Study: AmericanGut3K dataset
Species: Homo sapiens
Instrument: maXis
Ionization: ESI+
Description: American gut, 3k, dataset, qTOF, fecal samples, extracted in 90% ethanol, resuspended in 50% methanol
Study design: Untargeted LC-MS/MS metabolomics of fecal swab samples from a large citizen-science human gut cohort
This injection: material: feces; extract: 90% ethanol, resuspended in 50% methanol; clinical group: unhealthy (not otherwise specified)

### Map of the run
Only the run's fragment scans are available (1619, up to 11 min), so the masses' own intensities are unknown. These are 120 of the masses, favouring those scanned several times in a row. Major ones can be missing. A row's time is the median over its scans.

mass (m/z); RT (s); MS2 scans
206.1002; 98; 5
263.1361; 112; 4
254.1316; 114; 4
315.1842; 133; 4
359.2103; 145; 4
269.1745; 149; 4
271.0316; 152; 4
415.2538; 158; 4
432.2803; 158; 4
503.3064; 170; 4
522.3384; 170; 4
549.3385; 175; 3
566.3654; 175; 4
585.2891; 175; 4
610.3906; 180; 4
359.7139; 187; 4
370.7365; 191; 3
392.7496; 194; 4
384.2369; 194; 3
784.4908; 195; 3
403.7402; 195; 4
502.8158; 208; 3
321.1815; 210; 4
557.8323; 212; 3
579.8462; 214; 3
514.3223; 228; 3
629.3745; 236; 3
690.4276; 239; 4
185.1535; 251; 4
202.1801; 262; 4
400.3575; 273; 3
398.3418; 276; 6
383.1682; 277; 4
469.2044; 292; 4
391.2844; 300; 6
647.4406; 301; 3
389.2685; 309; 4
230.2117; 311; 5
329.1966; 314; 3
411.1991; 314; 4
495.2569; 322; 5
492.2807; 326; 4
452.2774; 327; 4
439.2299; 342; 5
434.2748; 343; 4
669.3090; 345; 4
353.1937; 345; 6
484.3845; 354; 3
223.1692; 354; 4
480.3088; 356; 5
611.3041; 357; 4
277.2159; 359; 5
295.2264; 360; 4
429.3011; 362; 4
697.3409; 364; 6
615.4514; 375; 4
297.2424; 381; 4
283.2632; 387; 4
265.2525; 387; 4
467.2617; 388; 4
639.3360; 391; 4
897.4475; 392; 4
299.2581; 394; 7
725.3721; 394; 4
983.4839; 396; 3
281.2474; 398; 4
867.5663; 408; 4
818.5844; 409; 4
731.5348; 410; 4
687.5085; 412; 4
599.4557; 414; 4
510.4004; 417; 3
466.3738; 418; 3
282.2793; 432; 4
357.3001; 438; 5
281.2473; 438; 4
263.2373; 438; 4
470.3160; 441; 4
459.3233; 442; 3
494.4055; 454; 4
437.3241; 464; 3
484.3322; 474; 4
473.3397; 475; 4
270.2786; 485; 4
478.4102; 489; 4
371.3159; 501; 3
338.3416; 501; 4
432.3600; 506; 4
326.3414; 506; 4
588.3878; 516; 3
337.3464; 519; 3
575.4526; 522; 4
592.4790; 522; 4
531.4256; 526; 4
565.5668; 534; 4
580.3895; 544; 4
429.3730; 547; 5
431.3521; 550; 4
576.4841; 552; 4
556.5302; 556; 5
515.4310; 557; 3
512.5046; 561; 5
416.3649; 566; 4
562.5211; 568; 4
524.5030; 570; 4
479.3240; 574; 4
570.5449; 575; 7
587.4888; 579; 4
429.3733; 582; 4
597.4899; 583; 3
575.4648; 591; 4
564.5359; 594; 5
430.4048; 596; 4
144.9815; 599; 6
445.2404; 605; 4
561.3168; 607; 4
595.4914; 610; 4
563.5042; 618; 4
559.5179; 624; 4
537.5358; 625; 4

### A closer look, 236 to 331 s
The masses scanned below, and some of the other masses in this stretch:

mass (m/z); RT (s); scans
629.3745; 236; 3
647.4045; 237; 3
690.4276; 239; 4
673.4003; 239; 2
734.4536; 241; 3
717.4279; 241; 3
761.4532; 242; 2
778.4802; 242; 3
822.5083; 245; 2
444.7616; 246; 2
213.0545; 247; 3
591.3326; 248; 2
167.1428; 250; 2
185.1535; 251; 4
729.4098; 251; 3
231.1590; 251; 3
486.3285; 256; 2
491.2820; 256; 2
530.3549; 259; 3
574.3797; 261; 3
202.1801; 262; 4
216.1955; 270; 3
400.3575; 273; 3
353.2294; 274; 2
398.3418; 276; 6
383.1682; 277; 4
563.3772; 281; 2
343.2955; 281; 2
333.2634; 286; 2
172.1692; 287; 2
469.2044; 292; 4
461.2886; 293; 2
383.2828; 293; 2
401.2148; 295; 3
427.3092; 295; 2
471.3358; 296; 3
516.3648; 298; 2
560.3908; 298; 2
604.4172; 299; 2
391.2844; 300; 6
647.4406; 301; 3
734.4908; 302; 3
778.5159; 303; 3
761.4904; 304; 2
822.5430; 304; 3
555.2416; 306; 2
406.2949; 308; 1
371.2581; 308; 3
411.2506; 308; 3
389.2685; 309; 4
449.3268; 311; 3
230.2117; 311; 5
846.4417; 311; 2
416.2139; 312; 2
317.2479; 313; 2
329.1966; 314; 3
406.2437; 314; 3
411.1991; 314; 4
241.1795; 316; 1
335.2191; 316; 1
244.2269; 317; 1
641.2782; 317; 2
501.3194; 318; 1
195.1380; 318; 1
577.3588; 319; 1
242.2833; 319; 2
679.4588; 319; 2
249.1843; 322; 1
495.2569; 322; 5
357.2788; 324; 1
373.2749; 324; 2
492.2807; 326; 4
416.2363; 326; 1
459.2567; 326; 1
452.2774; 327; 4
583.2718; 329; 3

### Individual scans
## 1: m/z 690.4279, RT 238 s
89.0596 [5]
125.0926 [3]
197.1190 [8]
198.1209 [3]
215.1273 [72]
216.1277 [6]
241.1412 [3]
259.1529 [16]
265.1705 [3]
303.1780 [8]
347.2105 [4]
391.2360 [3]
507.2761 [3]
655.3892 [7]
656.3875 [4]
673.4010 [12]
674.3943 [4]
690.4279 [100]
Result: Ion C31H64NO15+, likely [M+NH4]+ of C31H60O15; structure open.
Candidates for C31H60O15 [M+NH4]+, with the chance of each:
O=C(O)CCCCCCCC(=O)OCCOCCOCCOCCOCCOCCOCCOCCOCCOCCOCCO (in silico) (0.19)
none of these (0.81)
Peak assignments:
89.0596: C4H9O2+
197.1190: C14H15N+•
215.1273: C11H19O4+
259.1529: C13H23O5+
655.3892: C31H59O14+ loss of H2O + NH3
673.4010: C31H61O15+ loss of NH3
674.3943: C30H60NO15+ loss of CH4
690.4279: C31H64NO15+ precursor

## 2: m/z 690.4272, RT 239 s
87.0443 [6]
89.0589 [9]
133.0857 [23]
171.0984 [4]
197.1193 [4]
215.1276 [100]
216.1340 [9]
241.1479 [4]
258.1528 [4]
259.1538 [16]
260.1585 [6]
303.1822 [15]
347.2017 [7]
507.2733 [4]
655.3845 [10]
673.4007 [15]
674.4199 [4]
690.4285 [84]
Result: Ion C31H64NO15+, likely [M+NH4]+ of C31H60O15; structure open.
Candidates for C31H60O15 [M+NH4]+, with the chance of each:
O=C(O)CCCCCCCC(=O)OCCOCCOCCOCCOCCOCCOCCOCCOCCOCCOCCO (in silico) (0.19)
none of these (0.81)
Peak assignments:
87.0443: C4H7O2+
89.0589: C4H9O2+
133.0857: C6H13O3+
215.1276: C11H19O4+
259.1538: C13H23O5+
303.1822: C18H25NO3+•
673.4007: C31H61O15+ loss of NH3
690.4285: C31H64NO15+ precursor

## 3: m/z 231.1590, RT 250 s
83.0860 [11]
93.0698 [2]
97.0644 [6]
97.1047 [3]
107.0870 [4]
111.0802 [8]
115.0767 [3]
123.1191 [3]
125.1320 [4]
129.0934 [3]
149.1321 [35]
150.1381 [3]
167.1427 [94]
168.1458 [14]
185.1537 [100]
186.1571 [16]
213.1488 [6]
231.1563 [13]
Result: Ion C12H23O4+, likely [M+H]+ of C12H22O4; structure open.
Peak assignments:
83.0860: C6H11+
97.0644: C6H9O+
111.0802: C7H11O+
149.1321: C11H17+
167.1427: C11H19O+ loss of CH2O2 + H2O
185.1537: C11H21O2+ loss of CH2O2
213.1488: C12H21O3+ loss of H2O
231.1563: C12H23O4+ precursor

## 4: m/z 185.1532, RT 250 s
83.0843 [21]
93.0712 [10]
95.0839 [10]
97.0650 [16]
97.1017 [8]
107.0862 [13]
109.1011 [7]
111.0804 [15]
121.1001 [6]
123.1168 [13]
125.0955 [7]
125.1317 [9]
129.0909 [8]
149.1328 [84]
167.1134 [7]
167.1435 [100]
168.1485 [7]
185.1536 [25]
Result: The ion is C11H21O2+. Class: Lactones.
Peak assignments:
97.0650: C6H9O+ loss of C5H12O
97.1017: C7H13+ loss of C4H8O2
107.0862: C8H11+
109.1011: C8H13+ loss of C3H8O2
111.0804: C7H11O+ loss of C4H10O
121.1001: C9H13+
123.1168: C9H15+ loss of C2H6O2
125.0955: C8H13O+ loss of C3H8O
125.1317: C9H17+ loss of C2H4O2
129.0909: C7H13O2+ loss of C4H8
149.1328: C11H17+ loss of 2 H2O
167.1435: C11H19O+ loss of H2O
185.1536: C11H21O2+ precursor

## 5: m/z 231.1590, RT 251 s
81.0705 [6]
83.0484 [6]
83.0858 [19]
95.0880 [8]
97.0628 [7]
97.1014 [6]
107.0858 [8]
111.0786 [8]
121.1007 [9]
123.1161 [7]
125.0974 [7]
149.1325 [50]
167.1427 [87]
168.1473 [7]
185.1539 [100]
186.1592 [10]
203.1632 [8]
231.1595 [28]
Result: Ion C12H23O4+, likely [M+H]+ of C12H22O4; structure open.
Peak assignments:
81.0705: C6H9+
83.0484: C5H7O+
83.0858: C6H11+
97.1014: C7H13+
107.0858: C8H11+
121.1007: C9H13+
123.1161: C9H15+
149.1325: C11H17+
167.1427: C11H19O+ loss of CH2O2 + H2O
185.1539: C11H21O2+ loss of CH2O2
203.1632: C11H23O3+ loss of CO
231.1595: C12H23O4+ precursor

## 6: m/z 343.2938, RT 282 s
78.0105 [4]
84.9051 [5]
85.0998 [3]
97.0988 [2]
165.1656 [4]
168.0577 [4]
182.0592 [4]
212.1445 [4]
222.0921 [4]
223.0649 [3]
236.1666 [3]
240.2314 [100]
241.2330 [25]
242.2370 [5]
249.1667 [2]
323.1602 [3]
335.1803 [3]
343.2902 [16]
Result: The ion is C19H39N2O3+. Class: Carboxylic acids and derivatives.
Peak assignments:
240.2314: C15H30NO+

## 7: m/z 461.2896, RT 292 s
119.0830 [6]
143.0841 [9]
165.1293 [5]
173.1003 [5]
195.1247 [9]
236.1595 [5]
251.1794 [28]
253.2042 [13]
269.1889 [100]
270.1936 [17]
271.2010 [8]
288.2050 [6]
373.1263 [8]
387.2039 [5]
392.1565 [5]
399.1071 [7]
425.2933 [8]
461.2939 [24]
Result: The ion is C27H41O6+. Class: Steroids and steroid derivatives.
Candidates for C27H40O6 [M+H]+, with the chance of each:
C=C1COC2(OC3CC4C5CC=C6CC(O)CC(O)C6(C)C5CCC4(C)C3C2C)C(O)C1O (0.14)
none of these (0.86)
Peak assignments:
251.1794: C19H23+
269.1889: C19H25O+
461.2939: C27H41O6+ precursor

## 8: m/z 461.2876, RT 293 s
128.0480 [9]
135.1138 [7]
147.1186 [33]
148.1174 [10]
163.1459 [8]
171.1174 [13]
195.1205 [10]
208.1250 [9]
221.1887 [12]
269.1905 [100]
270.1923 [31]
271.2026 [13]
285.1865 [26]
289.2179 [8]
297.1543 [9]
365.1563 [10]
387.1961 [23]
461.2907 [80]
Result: Ion formula probably C27H41O6+. This scan alone may not settle the call.

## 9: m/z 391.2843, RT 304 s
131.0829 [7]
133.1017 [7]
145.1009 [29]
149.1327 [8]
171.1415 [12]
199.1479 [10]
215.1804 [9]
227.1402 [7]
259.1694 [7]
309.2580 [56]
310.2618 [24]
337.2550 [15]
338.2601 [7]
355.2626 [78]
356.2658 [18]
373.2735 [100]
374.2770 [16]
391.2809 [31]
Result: Tentative: 12-Ketolithocholic acid (C24H38O4, [M+H]+), CC(CCC(=O)O)C1CCC2C3CCC4CC(O)CCC4(C)C3CC(=O)C12C, or a close isomer. Class: Lipids and lipid-like molecules / Steroids and steroid derivatives.
Peak assignments:
133.1017: C10H13+
145.1009: C11H13+
149.1327: C11H17+
199.1479: C15H19+
259.1694: C17H23O2+
309.2580: C23H33+
355.2626: C24H35O2+ loss of 2 H2O
373.2735: C24H37O3+ loss of H2O
391.2809: C24H39O4+ precursor

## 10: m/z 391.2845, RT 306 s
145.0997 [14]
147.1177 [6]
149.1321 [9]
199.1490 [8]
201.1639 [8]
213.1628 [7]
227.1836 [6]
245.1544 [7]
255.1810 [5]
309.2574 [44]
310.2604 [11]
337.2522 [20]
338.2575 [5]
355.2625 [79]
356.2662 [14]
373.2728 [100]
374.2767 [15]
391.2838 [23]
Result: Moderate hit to 12-Ketolithocholic acid, C12CCC(C(C)CCC(=O)O)C1(C)C(=O)CC1C2CCC2CC(O)CCC21C; C24H38O4 as [M+H]+. The formula is firmer than the structure. (Lipids and lipid-like molecules > Steroids and steroid derivatives).
Peak assignments:
149.1321: C11H17+
201.1639: C15H21+
213.1628: C16H21+
309.2574: C23H33+
337.2522: C24H33O+ loss of 3 H2O
355.2625: C24H35O2+ loss of 2 H2O
373.2728: C24H37O3+ loss of H2O
391.2838: C24H39O4+ precursor

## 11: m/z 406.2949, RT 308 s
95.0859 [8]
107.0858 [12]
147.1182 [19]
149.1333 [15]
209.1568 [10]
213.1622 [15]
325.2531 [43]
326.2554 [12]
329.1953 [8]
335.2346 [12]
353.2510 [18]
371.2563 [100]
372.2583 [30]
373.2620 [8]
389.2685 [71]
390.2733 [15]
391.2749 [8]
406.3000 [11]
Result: [M+NH4]+ of C24H36O4; best candidate, uncertain: 3,12-Diketocholanic acid, CC(CCC(=O)O)C1CCC2C3CCC4CC(=O)CCC4(C)C3CC(=O)C12C. Class: Steroids and steroid derivatives. This scan alone may not settle the call.
Candidates for C24H36O4 [M+NH4]+, with the chance of each:
3,12-Diketocholanic acid, CC(CCC(=O)O)C1CCC2C3CCC4CC(=O)CCC4(C)C3CC(=O)C12C (0.54)
3,7-Diketocholanic acid, CC(CCC(=O)O)C1CCC2C3C(=O)CC4CC(=O)CCC4(C)C3CCC12C (0.04)
CC(CCCO)C1CCC2C3C(=O)CC4CC(=O)CCC4(C)C3CC(=O)C12C (0.03)
none of these (0.39)
Peak assignments:
95.0859: C7H11+
107.0858: C8H11+
325.2531: C23H33O+
371.2563: C24H35O3+ loss of H2O + NH3
389.2685: C24H37O4+ loss of NH3

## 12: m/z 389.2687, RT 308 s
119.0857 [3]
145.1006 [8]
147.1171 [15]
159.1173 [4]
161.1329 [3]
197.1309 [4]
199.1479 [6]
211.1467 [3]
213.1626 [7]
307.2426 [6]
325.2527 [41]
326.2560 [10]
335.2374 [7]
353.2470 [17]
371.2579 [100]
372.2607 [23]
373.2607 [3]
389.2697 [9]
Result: Appears at about the same time as scan 11, and the two masses fit one molecule, C24H36O4, as [M+NH4]+ there and [M+H]+ here. So this ion is probably C24H37O4+.
Peak assignments:
145.1006: C11H13+
147.1171: C11H15+
159.1173: C12H15+
199.1479: C15H19+
213.1626: C16H21+
307.2426: C23H31+
325.2527: C23H33O+ loss of CH2O2 + H2O
335.2374: C24H31O+ loss of 3 H2O
353.2470: C24H33O2+ loss of 2 H2O
371.2579: C24H35O3+ loss of H2O
389.2697: C24H37O4+ precursor

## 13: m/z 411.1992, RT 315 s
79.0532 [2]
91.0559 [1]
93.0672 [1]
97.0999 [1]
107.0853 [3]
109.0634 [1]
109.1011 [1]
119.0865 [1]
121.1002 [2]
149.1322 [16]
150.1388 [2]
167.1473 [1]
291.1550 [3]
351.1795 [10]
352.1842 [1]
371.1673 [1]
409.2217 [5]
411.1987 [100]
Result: Ion C19H32NaO8+, likely [M+Na]+ of C19H32O8; structure open. Class: Carboxylic acids and derivatives.
Peak assignments:
79.0532: C6H7+
107.0853: C8H11+
109.1011: C8H13+
121.1002: C9H13+
149.1322: C11H17+
351.1795: C19H27O6+
371.1673: C16H28NaO8+ loss of C3H4
411.1987: C19H32NaO8+ precursor

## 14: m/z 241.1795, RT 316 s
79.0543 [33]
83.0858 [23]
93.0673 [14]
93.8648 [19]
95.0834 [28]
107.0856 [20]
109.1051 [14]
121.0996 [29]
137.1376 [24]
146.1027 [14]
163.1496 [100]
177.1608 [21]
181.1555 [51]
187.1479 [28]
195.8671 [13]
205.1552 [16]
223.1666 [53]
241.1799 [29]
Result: Ion formula probably C14H25O3+.

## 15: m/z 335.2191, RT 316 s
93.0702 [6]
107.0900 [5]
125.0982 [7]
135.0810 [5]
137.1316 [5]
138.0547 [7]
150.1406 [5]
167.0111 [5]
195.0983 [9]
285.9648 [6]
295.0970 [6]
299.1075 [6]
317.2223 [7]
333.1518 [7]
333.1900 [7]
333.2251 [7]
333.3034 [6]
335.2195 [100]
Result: Ion formula probably C18H32NaO4+.

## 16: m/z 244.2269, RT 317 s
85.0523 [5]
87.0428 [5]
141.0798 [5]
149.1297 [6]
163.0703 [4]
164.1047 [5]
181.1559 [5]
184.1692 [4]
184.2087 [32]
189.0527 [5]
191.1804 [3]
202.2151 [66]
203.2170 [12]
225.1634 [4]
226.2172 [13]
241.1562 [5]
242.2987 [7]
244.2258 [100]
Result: The ion is C14H30NO2+. This scan alone may not settle the call.

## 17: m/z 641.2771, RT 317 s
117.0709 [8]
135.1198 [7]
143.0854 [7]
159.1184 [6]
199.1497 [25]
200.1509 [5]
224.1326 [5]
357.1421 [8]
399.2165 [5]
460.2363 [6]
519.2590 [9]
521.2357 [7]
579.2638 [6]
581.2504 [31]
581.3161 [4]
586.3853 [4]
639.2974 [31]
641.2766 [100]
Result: Small ions: 143.0854 C11H11+.

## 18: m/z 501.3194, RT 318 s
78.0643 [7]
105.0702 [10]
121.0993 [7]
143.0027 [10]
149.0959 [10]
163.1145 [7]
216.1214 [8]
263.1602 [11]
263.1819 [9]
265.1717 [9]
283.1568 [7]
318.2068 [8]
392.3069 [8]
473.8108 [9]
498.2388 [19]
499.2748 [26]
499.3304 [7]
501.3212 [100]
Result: Ion formula probably C30H45O6+. This scan alone may not settle the call.

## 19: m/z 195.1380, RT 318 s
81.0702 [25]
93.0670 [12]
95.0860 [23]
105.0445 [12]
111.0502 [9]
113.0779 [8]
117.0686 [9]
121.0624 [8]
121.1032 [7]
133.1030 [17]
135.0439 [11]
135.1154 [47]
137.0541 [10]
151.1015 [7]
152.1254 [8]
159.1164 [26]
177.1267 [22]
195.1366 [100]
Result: Ion C12H19O2+, likely [M+H]+ of C12H18O2; structure open.

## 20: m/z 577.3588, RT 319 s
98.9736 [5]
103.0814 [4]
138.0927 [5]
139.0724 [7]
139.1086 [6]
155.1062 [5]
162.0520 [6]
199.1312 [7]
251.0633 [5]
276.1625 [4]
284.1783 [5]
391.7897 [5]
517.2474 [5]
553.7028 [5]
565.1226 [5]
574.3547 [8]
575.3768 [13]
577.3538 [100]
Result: Small ions: 155.1062 C9H15O2+.

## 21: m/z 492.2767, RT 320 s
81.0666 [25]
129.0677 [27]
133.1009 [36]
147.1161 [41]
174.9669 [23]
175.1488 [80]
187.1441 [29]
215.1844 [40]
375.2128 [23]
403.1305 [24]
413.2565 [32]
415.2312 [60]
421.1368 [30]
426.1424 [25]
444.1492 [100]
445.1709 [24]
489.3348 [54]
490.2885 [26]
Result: Ion formula probably C27H42NO5S+. This scan alone may not settle the call. Some main peaks are unassigned, so the spectrum may be mixed.

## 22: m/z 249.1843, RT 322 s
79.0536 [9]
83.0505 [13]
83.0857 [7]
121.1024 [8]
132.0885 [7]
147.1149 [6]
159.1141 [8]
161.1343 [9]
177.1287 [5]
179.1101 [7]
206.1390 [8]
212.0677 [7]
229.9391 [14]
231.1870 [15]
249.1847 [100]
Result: Ion formula probably C16H25O2+. This scan alone may not settle the call.

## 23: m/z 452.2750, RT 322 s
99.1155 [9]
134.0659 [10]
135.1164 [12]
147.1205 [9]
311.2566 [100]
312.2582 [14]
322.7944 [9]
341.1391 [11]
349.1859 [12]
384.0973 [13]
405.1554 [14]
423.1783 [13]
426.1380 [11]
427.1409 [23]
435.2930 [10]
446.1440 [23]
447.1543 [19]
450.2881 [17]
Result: Ion formula probably C23H38N3O6+.

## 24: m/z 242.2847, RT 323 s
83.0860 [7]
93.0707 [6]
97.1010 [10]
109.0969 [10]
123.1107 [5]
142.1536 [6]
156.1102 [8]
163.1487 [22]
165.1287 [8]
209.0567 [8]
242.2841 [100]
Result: The ion is C16H36N+. This scan alone may not settle the call.

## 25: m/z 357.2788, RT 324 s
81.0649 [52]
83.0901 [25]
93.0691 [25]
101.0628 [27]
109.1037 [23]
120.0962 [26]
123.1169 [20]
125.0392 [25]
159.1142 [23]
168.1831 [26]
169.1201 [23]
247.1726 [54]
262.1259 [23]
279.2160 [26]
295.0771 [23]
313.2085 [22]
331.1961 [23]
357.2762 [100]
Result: Ion formula probably C24H37O2+. This scan alone may not settle the call.

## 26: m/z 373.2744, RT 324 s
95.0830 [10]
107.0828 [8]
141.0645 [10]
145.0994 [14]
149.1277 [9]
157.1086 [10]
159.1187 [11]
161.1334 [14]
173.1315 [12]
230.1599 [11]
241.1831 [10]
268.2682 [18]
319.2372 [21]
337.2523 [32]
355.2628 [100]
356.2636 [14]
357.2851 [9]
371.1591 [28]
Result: The ion is C24H37O3+.

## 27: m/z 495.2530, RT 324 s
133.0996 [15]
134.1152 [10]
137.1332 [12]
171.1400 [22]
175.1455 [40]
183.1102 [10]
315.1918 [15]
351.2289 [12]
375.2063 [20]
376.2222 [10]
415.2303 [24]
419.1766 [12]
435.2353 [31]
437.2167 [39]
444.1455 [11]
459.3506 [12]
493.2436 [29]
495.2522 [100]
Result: Unknown.

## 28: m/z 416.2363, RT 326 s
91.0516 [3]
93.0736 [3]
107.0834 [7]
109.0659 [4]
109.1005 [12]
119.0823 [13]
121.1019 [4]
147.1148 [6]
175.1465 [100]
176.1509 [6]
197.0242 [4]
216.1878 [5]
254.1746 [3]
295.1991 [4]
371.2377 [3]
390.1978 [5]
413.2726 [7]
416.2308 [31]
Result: Ion formula probably C23H34N3O2S+. This scan alone may not settle the call.

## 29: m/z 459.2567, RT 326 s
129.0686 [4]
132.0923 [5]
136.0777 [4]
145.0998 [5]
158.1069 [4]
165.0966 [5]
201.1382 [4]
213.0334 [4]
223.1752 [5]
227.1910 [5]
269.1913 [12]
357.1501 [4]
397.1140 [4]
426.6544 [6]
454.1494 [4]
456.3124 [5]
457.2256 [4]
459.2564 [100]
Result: Ion formula probably C21H40NaO9+. Another ion of the same compound would help confirm this.

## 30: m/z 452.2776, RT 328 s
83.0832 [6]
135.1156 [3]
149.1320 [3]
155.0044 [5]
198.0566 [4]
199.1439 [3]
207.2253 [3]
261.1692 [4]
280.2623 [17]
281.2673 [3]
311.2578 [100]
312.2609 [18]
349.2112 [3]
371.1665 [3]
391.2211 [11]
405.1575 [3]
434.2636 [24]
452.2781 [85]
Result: Level 3: LPE 16:1 | C21H42NO7P | [M+H]+.
Peak assignments:
280.2623: C18H34NO+
311.2578: C19H35O3+
452.2781: C21H43NO7P+ precursor

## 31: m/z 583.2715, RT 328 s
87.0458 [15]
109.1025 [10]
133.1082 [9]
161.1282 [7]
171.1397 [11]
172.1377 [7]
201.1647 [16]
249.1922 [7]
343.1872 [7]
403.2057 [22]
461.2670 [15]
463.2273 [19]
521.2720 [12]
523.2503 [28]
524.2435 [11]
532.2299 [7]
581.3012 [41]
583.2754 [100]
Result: Neutral losses: C2H4O2 to 523.2503. Small ions: 161.1282 C7H17N2O2+.

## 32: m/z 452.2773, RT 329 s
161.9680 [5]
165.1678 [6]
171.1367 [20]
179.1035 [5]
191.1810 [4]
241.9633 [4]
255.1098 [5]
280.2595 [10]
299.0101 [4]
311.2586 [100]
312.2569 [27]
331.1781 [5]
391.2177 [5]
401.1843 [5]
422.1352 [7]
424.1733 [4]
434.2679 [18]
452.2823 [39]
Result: LPE 16:1, C21H42NO7P, [M+H]+; lysophosphatidylethanolamine by its class-specific fragments.
Peak assignments:
311.2586: C19H35O3+

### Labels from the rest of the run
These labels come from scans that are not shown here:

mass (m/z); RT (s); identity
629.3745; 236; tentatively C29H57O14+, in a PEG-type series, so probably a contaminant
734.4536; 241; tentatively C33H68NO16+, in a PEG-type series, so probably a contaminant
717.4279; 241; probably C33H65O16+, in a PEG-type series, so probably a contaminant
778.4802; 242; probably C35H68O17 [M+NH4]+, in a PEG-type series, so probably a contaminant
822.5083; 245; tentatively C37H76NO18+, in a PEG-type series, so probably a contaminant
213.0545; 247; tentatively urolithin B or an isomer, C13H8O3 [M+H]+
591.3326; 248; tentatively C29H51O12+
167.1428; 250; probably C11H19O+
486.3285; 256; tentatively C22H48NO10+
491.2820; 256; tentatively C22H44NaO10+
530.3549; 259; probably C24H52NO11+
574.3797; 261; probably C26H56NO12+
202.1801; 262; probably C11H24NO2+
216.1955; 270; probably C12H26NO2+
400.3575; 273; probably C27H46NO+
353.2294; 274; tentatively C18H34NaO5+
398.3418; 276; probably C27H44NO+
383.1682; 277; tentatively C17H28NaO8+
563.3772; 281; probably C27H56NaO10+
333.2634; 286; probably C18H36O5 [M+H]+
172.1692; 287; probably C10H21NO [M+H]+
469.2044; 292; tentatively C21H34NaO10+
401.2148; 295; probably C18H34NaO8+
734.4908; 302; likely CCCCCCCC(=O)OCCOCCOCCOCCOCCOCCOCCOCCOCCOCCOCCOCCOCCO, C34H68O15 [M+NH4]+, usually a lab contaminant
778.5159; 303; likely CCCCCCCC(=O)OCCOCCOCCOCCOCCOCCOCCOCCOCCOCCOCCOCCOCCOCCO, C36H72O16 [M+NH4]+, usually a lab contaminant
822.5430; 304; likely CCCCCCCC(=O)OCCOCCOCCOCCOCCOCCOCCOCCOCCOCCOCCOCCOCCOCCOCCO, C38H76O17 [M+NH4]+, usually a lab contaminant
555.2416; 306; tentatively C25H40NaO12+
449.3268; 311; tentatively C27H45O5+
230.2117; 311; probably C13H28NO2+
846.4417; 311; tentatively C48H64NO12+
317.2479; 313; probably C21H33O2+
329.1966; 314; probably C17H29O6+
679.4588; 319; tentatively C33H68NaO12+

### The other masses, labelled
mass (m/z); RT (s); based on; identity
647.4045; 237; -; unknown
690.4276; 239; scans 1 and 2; probably C31H60O15 [M+NH4]+, in a PEG-type series, so probably a contaminant
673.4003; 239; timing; probably [M+H]+ of the molecule that gives 690.4276 (C31H60O15), in a PEG-type series, so probably a contaminant
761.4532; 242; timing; probably [M+H]+ of the molecule that gives 778.4802 (C35H68O17), in a PEG-type series, so probably a contaminant
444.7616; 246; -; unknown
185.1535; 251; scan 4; C11H21O2+
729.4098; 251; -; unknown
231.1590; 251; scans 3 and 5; probably C12H22O4 [M+H]+
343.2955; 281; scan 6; C19H39N2O3+
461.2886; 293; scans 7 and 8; C27H41O6+
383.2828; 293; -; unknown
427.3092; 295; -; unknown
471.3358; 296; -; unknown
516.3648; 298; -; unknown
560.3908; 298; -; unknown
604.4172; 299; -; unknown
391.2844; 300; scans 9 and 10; tentatively 12-Ketolithocholic acid or an isomer, C24H38O4 [M+H]+
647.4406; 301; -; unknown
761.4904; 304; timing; probably [M+H]+ of the molecule that gives 778.5159 (C36H72O16), usually a lab contaminant
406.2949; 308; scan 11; tentatively 3,12-Diketocholanic acid, C24H36O4 [M+NH4]+
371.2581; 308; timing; probably [M+H-H2O]+ of the molecule that gives 406.2949 (tentatively 3,12-Diketocholanic acid)
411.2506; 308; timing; probably [M+Na]+ of the molecule that gives 406.2949 (tentatively 3,12-Diketocholanic acid)
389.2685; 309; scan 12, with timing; probably [M+H]+ of the molecule that gives 406.2949 (tentatively 3,12-Diketocholanic acid)
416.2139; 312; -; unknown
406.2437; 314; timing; probably [M+NH4]+ of the molecule that gives 411.1991 (C19H32O8)
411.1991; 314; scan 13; probably C19H32O8 [M+Na]+
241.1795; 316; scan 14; tentatively C14H25O3+
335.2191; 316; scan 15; tentatively C18H32NaO4+
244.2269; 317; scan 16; probably C14H30NO2+
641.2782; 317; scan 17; unknown
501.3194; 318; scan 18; tentatively C30H45O6+
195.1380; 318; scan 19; probably C12H18O2 [M+H]+
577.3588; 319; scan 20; unknown
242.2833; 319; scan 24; probably C16H36N+
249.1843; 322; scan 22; tentatively C16H25O2+
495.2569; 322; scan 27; unknown
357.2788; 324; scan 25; tentatively C24H37O2+
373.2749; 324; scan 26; probably C24H37O3+
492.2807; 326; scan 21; tentatively C27H42NO5S+ (the spectrum may be mixed)
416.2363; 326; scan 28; tentatively C23H34N3O2S+
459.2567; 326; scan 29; tentatively C21H40NaO9+
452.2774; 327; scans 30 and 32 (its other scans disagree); LPE 16:1, C21H42NO7P [M+H]+
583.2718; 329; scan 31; unknown

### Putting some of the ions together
- At 239 s, 2 masses probably come from one molecule, C31H60O15, in a PEG-type series, so probably a contaminant: 690.4276 [M+NH4]+ and 673.4003 [M+H]+.
- At 242 s, 2 masses probably come from one molecule, C35H68O17, in a PEG-type series, so probably a contaminant: 778.4802 [M+NH4]+ and 761.4532 [M+H]+.
- At 303 s, 2 masses probably come from one molecule, likely CCCCCCCC(=O)OCCOCCOCCOCCOCCOCCOCCOCCOCCOCCOCCOCCOCCOCCO (C36H72O16), usually a lab contaminant: 778.5159 [M+NH4]+ and 761.4904 [M+H]+.
- At 308 s, 4 masses probably come from one molecule, tentatively 3,12-Diketocholanic acid (C24H36O4): 406.2949 [M+NH4]+, 389.2685 [M+H]+, 411.2506 [M+Na]+ and 371.2581 [M+H-H2O]+.
- At 314 s, 2 masses probably come from one molecule, C19H32O8: 411.1991 [M+Na]+ and 406.2437 [M+NH4]+.